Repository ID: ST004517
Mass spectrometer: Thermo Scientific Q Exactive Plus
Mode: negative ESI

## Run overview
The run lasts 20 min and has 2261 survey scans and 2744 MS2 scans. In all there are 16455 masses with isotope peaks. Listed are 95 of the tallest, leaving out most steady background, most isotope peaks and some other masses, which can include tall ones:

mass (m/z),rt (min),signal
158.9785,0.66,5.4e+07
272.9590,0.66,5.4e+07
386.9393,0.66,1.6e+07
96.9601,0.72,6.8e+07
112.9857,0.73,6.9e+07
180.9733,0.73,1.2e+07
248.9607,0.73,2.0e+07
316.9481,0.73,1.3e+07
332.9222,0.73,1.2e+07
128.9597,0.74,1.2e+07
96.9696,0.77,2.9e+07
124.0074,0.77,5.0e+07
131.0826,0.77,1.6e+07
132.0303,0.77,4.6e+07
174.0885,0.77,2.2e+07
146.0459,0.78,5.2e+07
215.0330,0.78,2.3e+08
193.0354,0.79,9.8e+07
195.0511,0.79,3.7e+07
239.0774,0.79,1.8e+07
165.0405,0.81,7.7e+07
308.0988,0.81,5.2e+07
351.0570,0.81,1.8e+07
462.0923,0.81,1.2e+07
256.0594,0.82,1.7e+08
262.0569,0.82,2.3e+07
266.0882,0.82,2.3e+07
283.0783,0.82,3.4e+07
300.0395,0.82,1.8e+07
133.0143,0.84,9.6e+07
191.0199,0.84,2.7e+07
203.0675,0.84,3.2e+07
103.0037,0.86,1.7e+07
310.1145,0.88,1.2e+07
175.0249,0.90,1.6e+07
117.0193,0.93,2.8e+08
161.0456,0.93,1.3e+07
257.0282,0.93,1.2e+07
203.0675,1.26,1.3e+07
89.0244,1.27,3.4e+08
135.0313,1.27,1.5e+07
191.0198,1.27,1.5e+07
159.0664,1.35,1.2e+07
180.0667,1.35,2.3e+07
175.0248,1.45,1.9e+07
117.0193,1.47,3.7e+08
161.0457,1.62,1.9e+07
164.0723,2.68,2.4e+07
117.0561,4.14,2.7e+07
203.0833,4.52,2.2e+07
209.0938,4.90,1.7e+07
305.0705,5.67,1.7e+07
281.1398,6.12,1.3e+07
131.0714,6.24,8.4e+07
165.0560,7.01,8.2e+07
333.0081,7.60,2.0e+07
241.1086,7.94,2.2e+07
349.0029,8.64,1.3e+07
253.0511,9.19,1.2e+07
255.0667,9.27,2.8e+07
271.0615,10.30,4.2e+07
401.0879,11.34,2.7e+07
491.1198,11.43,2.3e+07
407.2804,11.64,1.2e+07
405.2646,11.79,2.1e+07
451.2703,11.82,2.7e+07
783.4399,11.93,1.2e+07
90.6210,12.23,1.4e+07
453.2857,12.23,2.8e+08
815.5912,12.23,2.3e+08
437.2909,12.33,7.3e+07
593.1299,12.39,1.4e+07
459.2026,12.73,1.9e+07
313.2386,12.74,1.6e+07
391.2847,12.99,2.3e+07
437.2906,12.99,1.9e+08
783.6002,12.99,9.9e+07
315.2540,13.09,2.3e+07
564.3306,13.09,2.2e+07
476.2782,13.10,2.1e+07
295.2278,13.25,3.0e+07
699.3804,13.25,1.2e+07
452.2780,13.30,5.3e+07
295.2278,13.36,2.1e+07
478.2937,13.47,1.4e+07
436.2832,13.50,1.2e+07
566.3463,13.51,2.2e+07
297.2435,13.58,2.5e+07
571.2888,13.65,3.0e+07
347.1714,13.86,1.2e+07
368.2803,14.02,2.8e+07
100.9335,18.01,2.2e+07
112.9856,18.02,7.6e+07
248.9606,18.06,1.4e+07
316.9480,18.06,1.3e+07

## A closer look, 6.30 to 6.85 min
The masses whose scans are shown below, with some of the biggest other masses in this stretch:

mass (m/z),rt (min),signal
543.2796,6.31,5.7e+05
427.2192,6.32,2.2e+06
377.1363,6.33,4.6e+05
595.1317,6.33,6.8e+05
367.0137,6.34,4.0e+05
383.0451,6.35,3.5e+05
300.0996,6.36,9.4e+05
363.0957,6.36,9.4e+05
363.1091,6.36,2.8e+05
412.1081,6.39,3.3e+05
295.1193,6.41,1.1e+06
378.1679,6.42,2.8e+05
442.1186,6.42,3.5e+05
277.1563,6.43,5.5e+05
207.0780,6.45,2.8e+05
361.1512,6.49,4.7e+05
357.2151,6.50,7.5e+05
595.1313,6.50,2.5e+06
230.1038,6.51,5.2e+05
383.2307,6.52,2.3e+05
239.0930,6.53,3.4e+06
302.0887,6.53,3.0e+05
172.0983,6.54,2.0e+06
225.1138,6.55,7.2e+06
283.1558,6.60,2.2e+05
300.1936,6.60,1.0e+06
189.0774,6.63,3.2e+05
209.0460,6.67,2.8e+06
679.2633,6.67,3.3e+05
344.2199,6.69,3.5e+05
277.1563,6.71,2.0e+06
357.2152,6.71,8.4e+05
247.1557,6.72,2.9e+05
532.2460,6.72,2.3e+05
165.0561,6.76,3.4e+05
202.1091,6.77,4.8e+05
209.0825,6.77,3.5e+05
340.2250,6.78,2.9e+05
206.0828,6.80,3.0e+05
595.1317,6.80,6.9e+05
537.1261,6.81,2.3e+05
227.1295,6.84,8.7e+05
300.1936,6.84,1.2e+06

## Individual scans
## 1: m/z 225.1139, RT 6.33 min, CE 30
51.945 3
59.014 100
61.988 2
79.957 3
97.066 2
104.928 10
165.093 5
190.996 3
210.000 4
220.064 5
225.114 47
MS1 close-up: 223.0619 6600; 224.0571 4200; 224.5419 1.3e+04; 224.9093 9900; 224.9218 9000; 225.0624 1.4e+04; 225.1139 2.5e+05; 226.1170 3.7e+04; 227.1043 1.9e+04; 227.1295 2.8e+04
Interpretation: The ion is C12H17O4-.
Fragment ions:
  m/z 59.014 C2H3O2-
  m/z 225.114 precursor
Candidates for C12H18O4 [M-H]-, with the chance of each:
  12-hydroxyjasmonic acid, O=C(O)CC1CCC(=O)C1CC=CCCO: 0.10
  4'-hydroxyjasmonic acid, CC(O)C=CCC1C(=O)CCC1CC(=O)O: 0.04
  2-(2,5-dihydroxy-2-adamantyl)acetic acid, O=C(O)CC1(O)C2CC3CC1CC(O)(C3)C2: 0.03
  other: 0.83

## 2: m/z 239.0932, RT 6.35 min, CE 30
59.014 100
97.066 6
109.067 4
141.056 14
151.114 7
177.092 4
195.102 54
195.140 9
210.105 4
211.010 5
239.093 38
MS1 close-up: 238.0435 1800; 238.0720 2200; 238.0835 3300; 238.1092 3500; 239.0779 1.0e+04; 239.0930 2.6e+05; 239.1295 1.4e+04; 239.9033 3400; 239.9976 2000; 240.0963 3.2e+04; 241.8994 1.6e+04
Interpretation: Ion C12H15O5-, likely [M-H]- of C12H16O5; structure open.
Fragment ions:
  m/z 59.014 C2H3O2-
  m/z 97.066 C6H9O-
  m/z 141.056 C7H9O3-
  m/z 151.114 C10H15O-
  m/z 195.102 C11H15O3-
  m/z 239.093 precursor
Candidates for C12H16O5 [M-H]-, with the chance of each:
  O=C(O)CC=CCC1C(=O)CCC1CC(=O)O (in silico): 0.12
  2-carboxyethyl-5-furanpentanoic acid, O=C(O)CCCCc1ccc(CCC(=O)O)o1: 0.07
  O=C(O)CC1CCC2OC3CC2(CCC3=O)O1: 0.07
  O=C(O)CC1CCC2OC3CC2(CC2OC23)O1: 0.05
  3-methyl-5-carboxypropyl-2-furanpropanoic acid, Cc1cc(CCCC(=O)O)oc1CCC(=O)O: 0.03
  other: 0.66

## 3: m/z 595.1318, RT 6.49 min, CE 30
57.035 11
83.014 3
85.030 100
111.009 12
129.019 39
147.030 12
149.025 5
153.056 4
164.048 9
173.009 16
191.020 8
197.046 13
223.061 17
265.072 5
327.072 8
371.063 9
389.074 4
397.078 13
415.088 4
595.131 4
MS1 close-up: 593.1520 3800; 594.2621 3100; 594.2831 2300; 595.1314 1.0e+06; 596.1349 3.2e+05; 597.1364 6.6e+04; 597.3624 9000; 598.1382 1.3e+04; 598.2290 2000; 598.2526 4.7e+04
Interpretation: Ion C26H27O16-, likely [M-H]- of C26H28O16; structure open.
Fragment ions:
  m/z 57.035 C3H5O-
  m/z 85.030 C4H5O2-
  m/z 111.009 C5H3O3-
  m/z 129.019 C5H5O4-
  m/z 147.030 C5H7O5-
  m/z 149.025 C8H5O3-
  m/z 153.056 C8H9O3-
  m/z 173.009 C6H5O6-
  m/z 191.020 C6H7O7-
  m/z 197.046 C9H9O5-
  m/z 223.061 C11H11O5-
  m/z 265.072 C13H13O6-
  m/z 327.072 C14H15O9-
  m/z 371.063 C15H15O11-
  m/z 389.074 C15H17O12-
  m/z 397.078 C17H17O11-
  m/z 595.131 precursor
Candidates for C26H28O16 [M-H]-, with the chance of each:
  COc1cc(C=CC(=O)OC(C(=O)O)C(O)C(O)C(OC(=O)c2cc(OC)c(O)c(OC)c2)C(=O)O)cc(OC)c1O (in silico): 0.12
  other: 0.88

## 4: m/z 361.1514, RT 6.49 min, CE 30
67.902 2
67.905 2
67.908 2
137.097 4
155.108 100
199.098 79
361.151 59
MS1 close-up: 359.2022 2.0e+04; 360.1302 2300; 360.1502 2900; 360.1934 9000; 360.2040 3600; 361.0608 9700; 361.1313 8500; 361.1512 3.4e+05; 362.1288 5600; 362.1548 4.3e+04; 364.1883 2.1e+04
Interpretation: Ion C16H25O9-, likely [M-H]- of C16H26O9; structure open.
Fragment ions:
  m/z 155.108 C9H15O2-
  m/z 199.098 C10H15O4-
  m/z 361.151 precursor
Candidates for C16H26O9 [M-H]-, with the chance of each:
  CC(=CCCC(C)CC(=O)O)C(=O)OC1OC(CO)C(O)C(O)C1O (in silico): 0.07
  CC(CC=CCC(C)C(=O)OC1OC(CO)C(O)C(O)C1O)C(=O)O (in silico): 0.03
  other: 0.90

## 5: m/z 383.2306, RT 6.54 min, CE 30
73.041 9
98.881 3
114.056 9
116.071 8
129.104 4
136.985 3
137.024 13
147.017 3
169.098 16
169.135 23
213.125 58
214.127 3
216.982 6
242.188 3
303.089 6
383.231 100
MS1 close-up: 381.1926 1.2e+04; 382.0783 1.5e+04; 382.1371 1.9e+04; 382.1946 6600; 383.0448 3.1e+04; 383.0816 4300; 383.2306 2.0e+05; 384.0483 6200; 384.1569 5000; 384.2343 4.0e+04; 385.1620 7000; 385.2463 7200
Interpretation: The ion is C18H31N4O5-.
Fragment ions:
  m/z 73.041 C2H5N2O-
  m/z 114.056 C5H8NO2-
  m/z 116.071 C5H10NO2-
  m/z 129.104 C6H13N2O-
  m/z 137.024 C7H5O3-
  m/z 169.098 C8H13N2O2-
  m/z 169.135 C9H17N2O-
  m/z 213.125 C10H17N2O3-
  m/z 242.188 C12H24N3O2-
  m/z 383.231 precursor

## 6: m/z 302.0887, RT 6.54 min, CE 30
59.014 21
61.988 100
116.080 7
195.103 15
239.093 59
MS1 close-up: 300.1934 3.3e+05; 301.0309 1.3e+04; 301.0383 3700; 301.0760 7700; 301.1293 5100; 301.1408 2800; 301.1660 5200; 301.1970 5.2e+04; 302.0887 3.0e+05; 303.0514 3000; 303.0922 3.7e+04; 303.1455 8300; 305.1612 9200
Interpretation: Appears at about the same time as scan 2, and together they fit one molecule, C12H16O5, as [M-H]- there and [M+NO3]- here. That would make the ion C12H16NO8-.
Fragment ions:
  m/z 59.014 C2H3O2-
  m/z 195.103 C11H15O3-

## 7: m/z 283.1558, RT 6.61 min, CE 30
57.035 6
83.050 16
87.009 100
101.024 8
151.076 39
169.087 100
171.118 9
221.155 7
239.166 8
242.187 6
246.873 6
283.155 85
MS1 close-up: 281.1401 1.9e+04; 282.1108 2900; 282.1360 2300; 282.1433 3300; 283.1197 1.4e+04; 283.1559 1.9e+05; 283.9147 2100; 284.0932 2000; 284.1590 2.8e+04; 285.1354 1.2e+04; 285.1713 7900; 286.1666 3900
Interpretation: Ion C15H23O5-, likely [M-H]- of C15H24O5; structure open.
Fragment ions:
  m/z 57.035 C3H5O-
  m/z 83.050 C5H7O-
  m/z 87.009 C3H3O3-
  m/z 101.024 C4H5O3-
  m/z 151.076 C9H11O2-
  m/z 169.087 C9H13O3-
  m/z 171.118 C13H15-
  m/z 221.155 C14H21O2-
  m/z 239.166 C14H23O3-
  m/z 283.155 precursor
Candidates for C15H24O5 [M-H]-, with the chance of each:
  Dihydroartemisinin, CC1CCC2C(C)C(O)OC3OC4(C)CCC1C32OO4: 0.22
  other: 0.78

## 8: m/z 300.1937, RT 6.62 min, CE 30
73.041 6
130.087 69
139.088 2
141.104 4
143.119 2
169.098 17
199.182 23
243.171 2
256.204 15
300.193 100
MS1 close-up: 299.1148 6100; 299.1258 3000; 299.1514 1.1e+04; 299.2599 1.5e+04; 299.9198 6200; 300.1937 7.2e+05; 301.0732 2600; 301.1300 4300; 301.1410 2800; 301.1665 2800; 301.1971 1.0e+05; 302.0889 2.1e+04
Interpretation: The ion is C14H26N3O4-.
Fragment ions:
  m/z 73.041 C2H5N2O-
  m/z 130.087 C6H12NO2-
  m/z 141.104 C7H13N2O-
  m/z 169.098 C8H13N2O2-
  m/z 199.182 C11H23N2O-
  m/z 256.204 C13H26N3O2-
  m/z 300.193 precursor

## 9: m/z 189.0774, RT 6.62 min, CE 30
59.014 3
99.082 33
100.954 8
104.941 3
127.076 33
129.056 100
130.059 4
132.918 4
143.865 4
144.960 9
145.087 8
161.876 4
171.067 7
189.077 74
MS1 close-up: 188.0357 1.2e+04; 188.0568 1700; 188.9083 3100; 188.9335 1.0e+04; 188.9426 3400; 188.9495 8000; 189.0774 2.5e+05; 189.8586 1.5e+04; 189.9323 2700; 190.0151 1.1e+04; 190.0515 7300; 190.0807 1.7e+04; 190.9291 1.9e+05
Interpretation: The ion is C8H13O5-.
Fragment ions:
  m/z 99.082 C6H11O-
  m/z 127.076 C7H11O2-
  m/z 129.056 C6H9O3-
  m/z 145.087 C7H13O3-
  m/z 171.067 C8H11O4-
  m/z 189.077 precursor

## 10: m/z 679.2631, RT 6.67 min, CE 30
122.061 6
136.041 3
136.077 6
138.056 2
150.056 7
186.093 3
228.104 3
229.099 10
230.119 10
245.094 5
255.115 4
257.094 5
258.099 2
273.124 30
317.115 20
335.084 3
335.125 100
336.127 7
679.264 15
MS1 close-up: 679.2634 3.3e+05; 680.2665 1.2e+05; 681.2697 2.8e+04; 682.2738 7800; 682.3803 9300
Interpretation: Ion formula probably C31H44NaO15-. Another ion of the same compound would help confirm this.
Fragment ions:
  m/z 245.094 C16H14NaO-
  m/z 257.094 C17H14NaO-
  m/z 317.115 C19H18NaO3-
  m/z 335.125 C19H20NaO4-
  m/z 679.264 precursor

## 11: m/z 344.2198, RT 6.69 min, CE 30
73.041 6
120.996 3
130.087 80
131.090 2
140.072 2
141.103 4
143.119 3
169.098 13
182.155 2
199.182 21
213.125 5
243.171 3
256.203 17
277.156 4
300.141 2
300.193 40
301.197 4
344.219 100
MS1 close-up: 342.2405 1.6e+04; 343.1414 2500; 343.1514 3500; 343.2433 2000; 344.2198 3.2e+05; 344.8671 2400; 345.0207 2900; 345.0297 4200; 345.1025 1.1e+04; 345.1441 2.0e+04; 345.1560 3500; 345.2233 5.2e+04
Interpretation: Ion C16H30N3O5-, likely [M-H]- of C16H31N3O5; structure open.
Fragment ions:
  m/z 73.041 C2H5N2O-
  m/z 130.087 C6H12NO2-
  m/z 141.103 C7H13N2O-
  m/z 169.098 C8H13N2O2-
  m/z 199.182 C11H23N2O-
  m/z 213.125 C10H17N2O3-
  m/z 256.203 C13H26N3O2-
  m/z 277.156 C15H21N2O3-
  m/z 300.193 C14H26N3O4-
  m/z 344.219 precursor
Candidates for C16H31N3O5 [M-H]-, with the chance of each:
  Thr-Leu-Leu, CC(C)CC(NC(=O)C(CC(C)C)NC(=O)C(N)C(C)O)C(=O)O: 0.05
  Thr-Leu-Ile, CCC(C)C(NC(=O)C(CC(C)C)NC(=O)C(N)C(C)O)C(=O)O: 0.05
  Thr-Ile-Leu, CCC(C)C(NC(=O)C(N)C(C)O)C(=O)NC(CC(C)C)C(=O)O: 0.04
  other: 0.86

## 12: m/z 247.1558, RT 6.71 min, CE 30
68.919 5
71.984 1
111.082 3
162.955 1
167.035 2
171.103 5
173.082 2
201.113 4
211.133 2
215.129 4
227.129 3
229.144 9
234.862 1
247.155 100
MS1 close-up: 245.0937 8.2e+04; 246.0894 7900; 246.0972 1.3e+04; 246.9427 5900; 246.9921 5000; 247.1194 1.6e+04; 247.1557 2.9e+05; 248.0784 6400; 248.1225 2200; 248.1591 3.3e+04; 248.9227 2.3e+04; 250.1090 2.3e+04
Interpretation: The ion is C12H23O5-.
Fragment ions:
  m/z 111.082 C7H11O-
  m/z 171.103 C9H15O3-
  m/z 173.082 C8H13O4-
  m/z 201.113 C10H17O4-
  m/z 215.129 C11H19O4-
  m/z 229.144 C12H21O4-
  m/z 247.155 precursor

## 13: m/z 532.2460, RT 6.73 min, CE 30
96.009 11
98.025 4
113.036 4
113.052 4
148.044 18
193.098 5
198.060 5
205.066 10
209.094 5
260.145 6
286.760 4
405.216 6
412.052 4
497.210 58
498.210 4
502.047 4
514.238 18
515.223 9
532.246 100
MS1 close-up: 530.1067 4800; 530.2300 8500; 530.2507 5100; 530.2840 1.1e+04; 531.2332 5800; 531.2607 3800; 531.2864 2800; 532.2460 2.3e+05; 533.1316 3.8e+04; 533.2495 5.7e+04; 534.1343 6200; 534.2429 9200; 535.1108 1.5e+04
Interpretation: C28H31FN7O3- fits the precursor's mass; [M-H]- of C28H32FN7O3. Structure not assigned.
Fragment ions:
  m/z 96.009 C4H2NO2-
  m/z 113.036 C4H5N2O2-
  m/z 113.052 C5H6FN2-
  m/z 148.044 C8H5FN2-•
  m/z 193.098 C10H13N2O2-
  m/z 209.094 C10H13N2O3-
  m/z 405.216 C23H27N5O2-•
  m/z 497.210 C28H26FN6O2-
  m/z 514.238 C28H29FN7O2-
  m/z 515.223 C28H28FN6O3-
  m/z 532.246 precursor

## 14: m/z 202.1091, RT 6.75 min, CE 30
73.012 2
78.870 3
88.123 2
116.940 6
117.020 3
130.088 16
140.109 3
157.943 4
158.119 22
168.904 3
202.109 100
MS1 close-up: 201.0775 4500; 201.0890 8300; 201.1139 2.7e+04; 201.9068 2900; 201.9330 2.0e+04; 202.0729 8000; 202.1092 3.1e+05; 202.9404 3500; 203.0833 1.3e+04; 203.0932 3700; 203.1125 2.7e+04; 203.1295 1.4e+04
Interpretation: Ion C9H16NO4-, likely [M-H]- of C9H17NO4; structure open.
Fragment ions:
  m/z 117.020 C4H5O4-
  m/z 130.088 C6H12NO2-
  m/z 140.109 C8H14NO-
  m/z 158.119 C8H16NO2-
  m/z 202.109 precursor
Candidates for C9H17NO4 [M-H]-, with the chance of each:
  N-Lactoyl-leucine (N-Lac-Leu), CC(C)CC(NC(=O)C(C)O)C(=O)O: 0.23
  N-Lactoyl-isoleucine (N-Lac-Ile), CCC(C)C(NC(=O)C(C)O)C(=O)O (in silico): 0.04
  other: 0.73

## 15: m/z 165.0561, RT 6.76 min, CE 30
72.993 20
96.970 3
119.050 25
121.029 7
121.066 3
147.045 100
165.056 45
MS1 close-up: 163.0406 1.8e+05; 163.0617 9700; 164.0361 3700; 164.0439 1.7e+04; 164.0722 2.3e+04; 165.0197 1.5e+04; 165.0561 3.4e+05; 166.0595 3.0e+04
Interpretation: The ion is C9H9O3-.
Fragment ions:
  m/z 72.993 C2HO3-
  m/z 119.050 C8H7O-
  m/z 121.029 C7H5O2-
  m/z 147.045 C9H7O2-
  m/z 165.056 precursor

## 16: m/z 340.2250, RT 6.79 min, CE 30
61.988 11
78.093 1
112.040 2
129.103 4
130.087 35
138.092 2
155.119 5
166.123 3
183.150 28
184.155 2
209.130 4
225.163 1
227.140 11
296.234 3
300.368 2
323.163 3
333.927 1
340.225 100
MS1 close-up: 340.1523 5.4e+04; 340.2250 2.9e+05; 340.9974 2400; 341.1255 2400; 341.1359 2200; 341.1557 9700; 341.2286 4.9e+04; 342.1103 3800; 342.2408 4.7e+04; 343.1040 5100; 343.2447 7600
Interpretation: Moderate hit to diprotin A, CCC(C)C(N)C(=O)N1CCCC1C(=O)NC(C(=O)O)C(C)CC; C17H31N3O4 as [M-H]-. The formula is firmer than the structure.
Fragment ions:
  m/z 129.103 C6H13N2O-
  m/z 130.087 C6H12NO2-
  m/z 155.119 C8H15N2O-
  m/z 183.150 C10H19N2O-
  m/z 209.130 C11H17N2O2-
  m/z 227.140 C11H19N2O3-
  m/z 296.234 C16H30N3O2-
  m/z 340.225 precursor

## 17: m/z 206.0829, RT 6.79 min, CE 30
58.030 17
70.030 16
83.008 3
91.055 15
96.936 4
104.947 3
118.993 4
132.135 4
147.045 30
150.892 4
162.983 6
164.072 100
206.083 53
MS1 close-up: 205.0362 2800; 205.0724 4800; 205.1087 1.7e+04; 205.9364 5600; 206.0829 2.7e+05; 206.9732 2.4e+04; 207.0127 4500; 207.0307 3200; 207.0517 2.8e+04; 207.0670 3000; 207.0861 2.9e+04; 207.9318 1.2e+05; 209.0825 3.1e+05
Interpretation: N-acetylphenylalanine, C11H13NO3, [M-H]-, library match (level 2). SMILES CC(=O)NC(Cc1ccccc1)C(=O)O Stereochemistry is not determined.
Fragment ions:
  m/z 58.030 C2H4NO-
  m/z 70.030 C3H4NO-
  m/z 91.055 C7H7- (piece *Cc1ccccc1)
  m/z 147.045 C9H7O2- (piece *C(Cc1ccccc1)C(=O)O)
  m/z 164.072 C9H10NO2-
  m/z 206.083 precursor

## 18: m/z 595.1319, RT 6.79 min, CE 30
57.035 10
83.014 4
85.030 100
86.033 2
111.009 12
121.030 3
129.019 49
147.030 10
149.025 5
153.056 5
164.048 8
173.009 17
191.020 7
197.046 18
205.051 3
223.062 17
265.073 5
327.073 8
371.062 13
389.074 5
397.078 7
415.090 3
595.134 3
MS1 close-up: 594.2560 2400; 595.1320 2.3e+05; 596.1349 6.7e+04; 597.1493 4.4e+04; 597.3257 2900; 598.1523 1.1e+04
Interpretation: Ion C26H27O16-, likely [M-H]- of C26H28O16; structure open. Class: Organooxygen compounds.
Fragment ions:
  m/z 57.035 C3H5O-
  m/z 85.030 C4H5O2-
  m/z 111.009 C5H3O3-
  m/z 129.019 C5H5O4-
  m/z 147.030 C5H7O5-
  m/z 149.025 C8H5O3-
  m/z 153.056 C8H9O3-
  m/z 173.009 C6H5O6-
  m/z 191.020 C6H7O7-
  m/z 197.046 C9H9O5-
  m/z 223.062 C11H11O5-
  m/z 265.073 C13H13O6-
  m/z 327.073 C14H15O9-
  m/z 371.062 C15H15O11-
  m/z 389.074 C15H17O12-
  m/z 397.078 C17H17O11-
  m/z 595.134 precursor
Candidates for C26H28O16 [M-H]-, with the chance of each:
  COc1cc(C=CC(=O)OC(C(=O)O)C(O)C(O)C(OC(=O)c2cc(OC)c(O)c(OC)c2)C(=O)O)cc(OC)c1O (in silico): 0.12
  other: 0.88

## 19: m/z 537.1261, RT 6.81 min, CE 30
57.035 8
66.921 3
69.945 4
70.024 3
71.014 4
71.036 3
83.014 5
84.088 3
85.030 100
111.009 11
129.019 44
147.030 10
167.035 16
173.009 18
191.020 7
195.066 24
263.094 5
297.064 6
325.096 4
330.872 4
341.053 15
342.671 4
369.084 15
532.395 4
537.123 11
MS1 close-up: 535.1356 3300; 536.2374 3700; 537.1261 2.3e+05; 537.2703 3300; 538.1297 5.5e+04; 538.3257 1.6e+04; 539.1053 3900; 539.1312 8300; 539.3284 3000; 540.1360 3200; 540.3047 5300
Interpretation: Ion C24H25O14-, likely [M-H]- of C24H26O14; structure open.
Fragment ions:
  m/z 57.035 C3H5O-
  m/z 83.014 C4H3O2-
  m/z 85.030 C4H5O2-
  m/z 111.009 C5H3O3-
  m/z 129.019 C5H5O4-
  m/z 147.030 C5H7O5-
  m/z 167.035 C8H7O4-
  m/z 173.009 C6H5O6-
  m/z 191.020 C6H7O7-
  m/z 195.066 C10H11O4-
  m/z 341.053 C14H13O10-
  m/z 369.084 C16H17O10-
  m/z 537.123 precursor

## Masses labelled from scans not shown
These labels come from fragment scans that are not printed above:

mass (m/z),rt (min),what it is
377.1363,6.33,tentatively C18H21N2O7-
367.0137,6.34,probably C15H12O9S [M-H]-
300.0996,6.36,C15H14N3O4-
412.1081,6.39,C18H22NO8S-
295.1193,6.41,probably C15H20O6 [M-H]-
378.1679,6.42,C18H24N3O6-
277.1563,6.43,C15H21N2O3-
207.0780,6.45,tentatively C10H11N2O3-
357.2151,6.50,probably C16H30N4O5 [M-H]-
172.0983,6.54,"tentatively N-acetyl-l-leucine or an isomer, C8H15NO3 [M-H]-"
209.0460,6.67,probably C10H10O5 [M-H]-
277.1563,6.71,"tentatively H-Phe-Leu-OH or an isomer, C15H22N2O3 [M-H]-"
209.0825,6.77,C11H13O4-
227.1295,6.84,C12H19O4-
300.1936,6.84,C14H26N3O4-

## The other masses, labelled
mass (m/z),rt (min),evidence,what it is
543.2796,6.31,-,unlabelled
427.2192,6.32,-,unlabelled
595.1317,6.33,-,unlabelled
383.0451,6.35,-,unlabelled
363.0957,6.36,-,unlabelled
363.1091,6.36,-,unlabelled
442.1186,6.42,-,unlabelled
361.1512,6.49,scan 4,probably C16H26O9 [M-H]-
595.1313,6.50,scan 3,probably C26H28O16 [M-H]-
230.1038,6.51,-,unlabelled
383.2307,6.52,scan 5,C18H31N4O5-
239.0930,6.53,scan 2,probably C12H16O5 [M-H]-
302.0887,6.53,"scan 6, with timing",probably [M+NO3]- of the molecule that gives 239.0930 (C12H16O5)
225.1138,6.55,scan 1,C12H17O4-
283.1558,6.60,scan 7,probably C15H24O5 [M-H]-
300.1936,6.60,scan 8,C14H26N3O4-
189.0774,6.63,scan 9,C8H13O5-
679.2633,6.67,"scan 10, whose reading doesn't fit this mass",unlabelled
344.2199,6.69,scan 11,probably C16H31N3O5 [M-H]-
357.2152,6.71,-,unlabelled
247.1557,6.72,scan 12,C12H23O5-
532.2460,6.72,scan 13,probably C28H32FN7O3 [M-H]-
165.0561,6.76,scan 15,C9H9O3-
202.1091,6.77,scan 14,probably C9H17NO4 [M-H]-
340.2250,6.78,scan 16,"tentatively diprotin A or an isomer, C17H31N3O4 [M-H]-"
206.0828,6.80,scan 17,"putatively N-acetylphenylalanine, C11H13NO3 [M-H]-"
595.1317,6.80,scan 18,probably C26H28O16 [M-H]-
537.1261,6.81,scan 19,probably C24H26O14 [M-H]-

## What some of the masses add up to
- At 6.53 min, 2 masses probably come from one molecule, C12H16O5: 239.0930 [M-H]- and 302.0887 [M+NO3]-.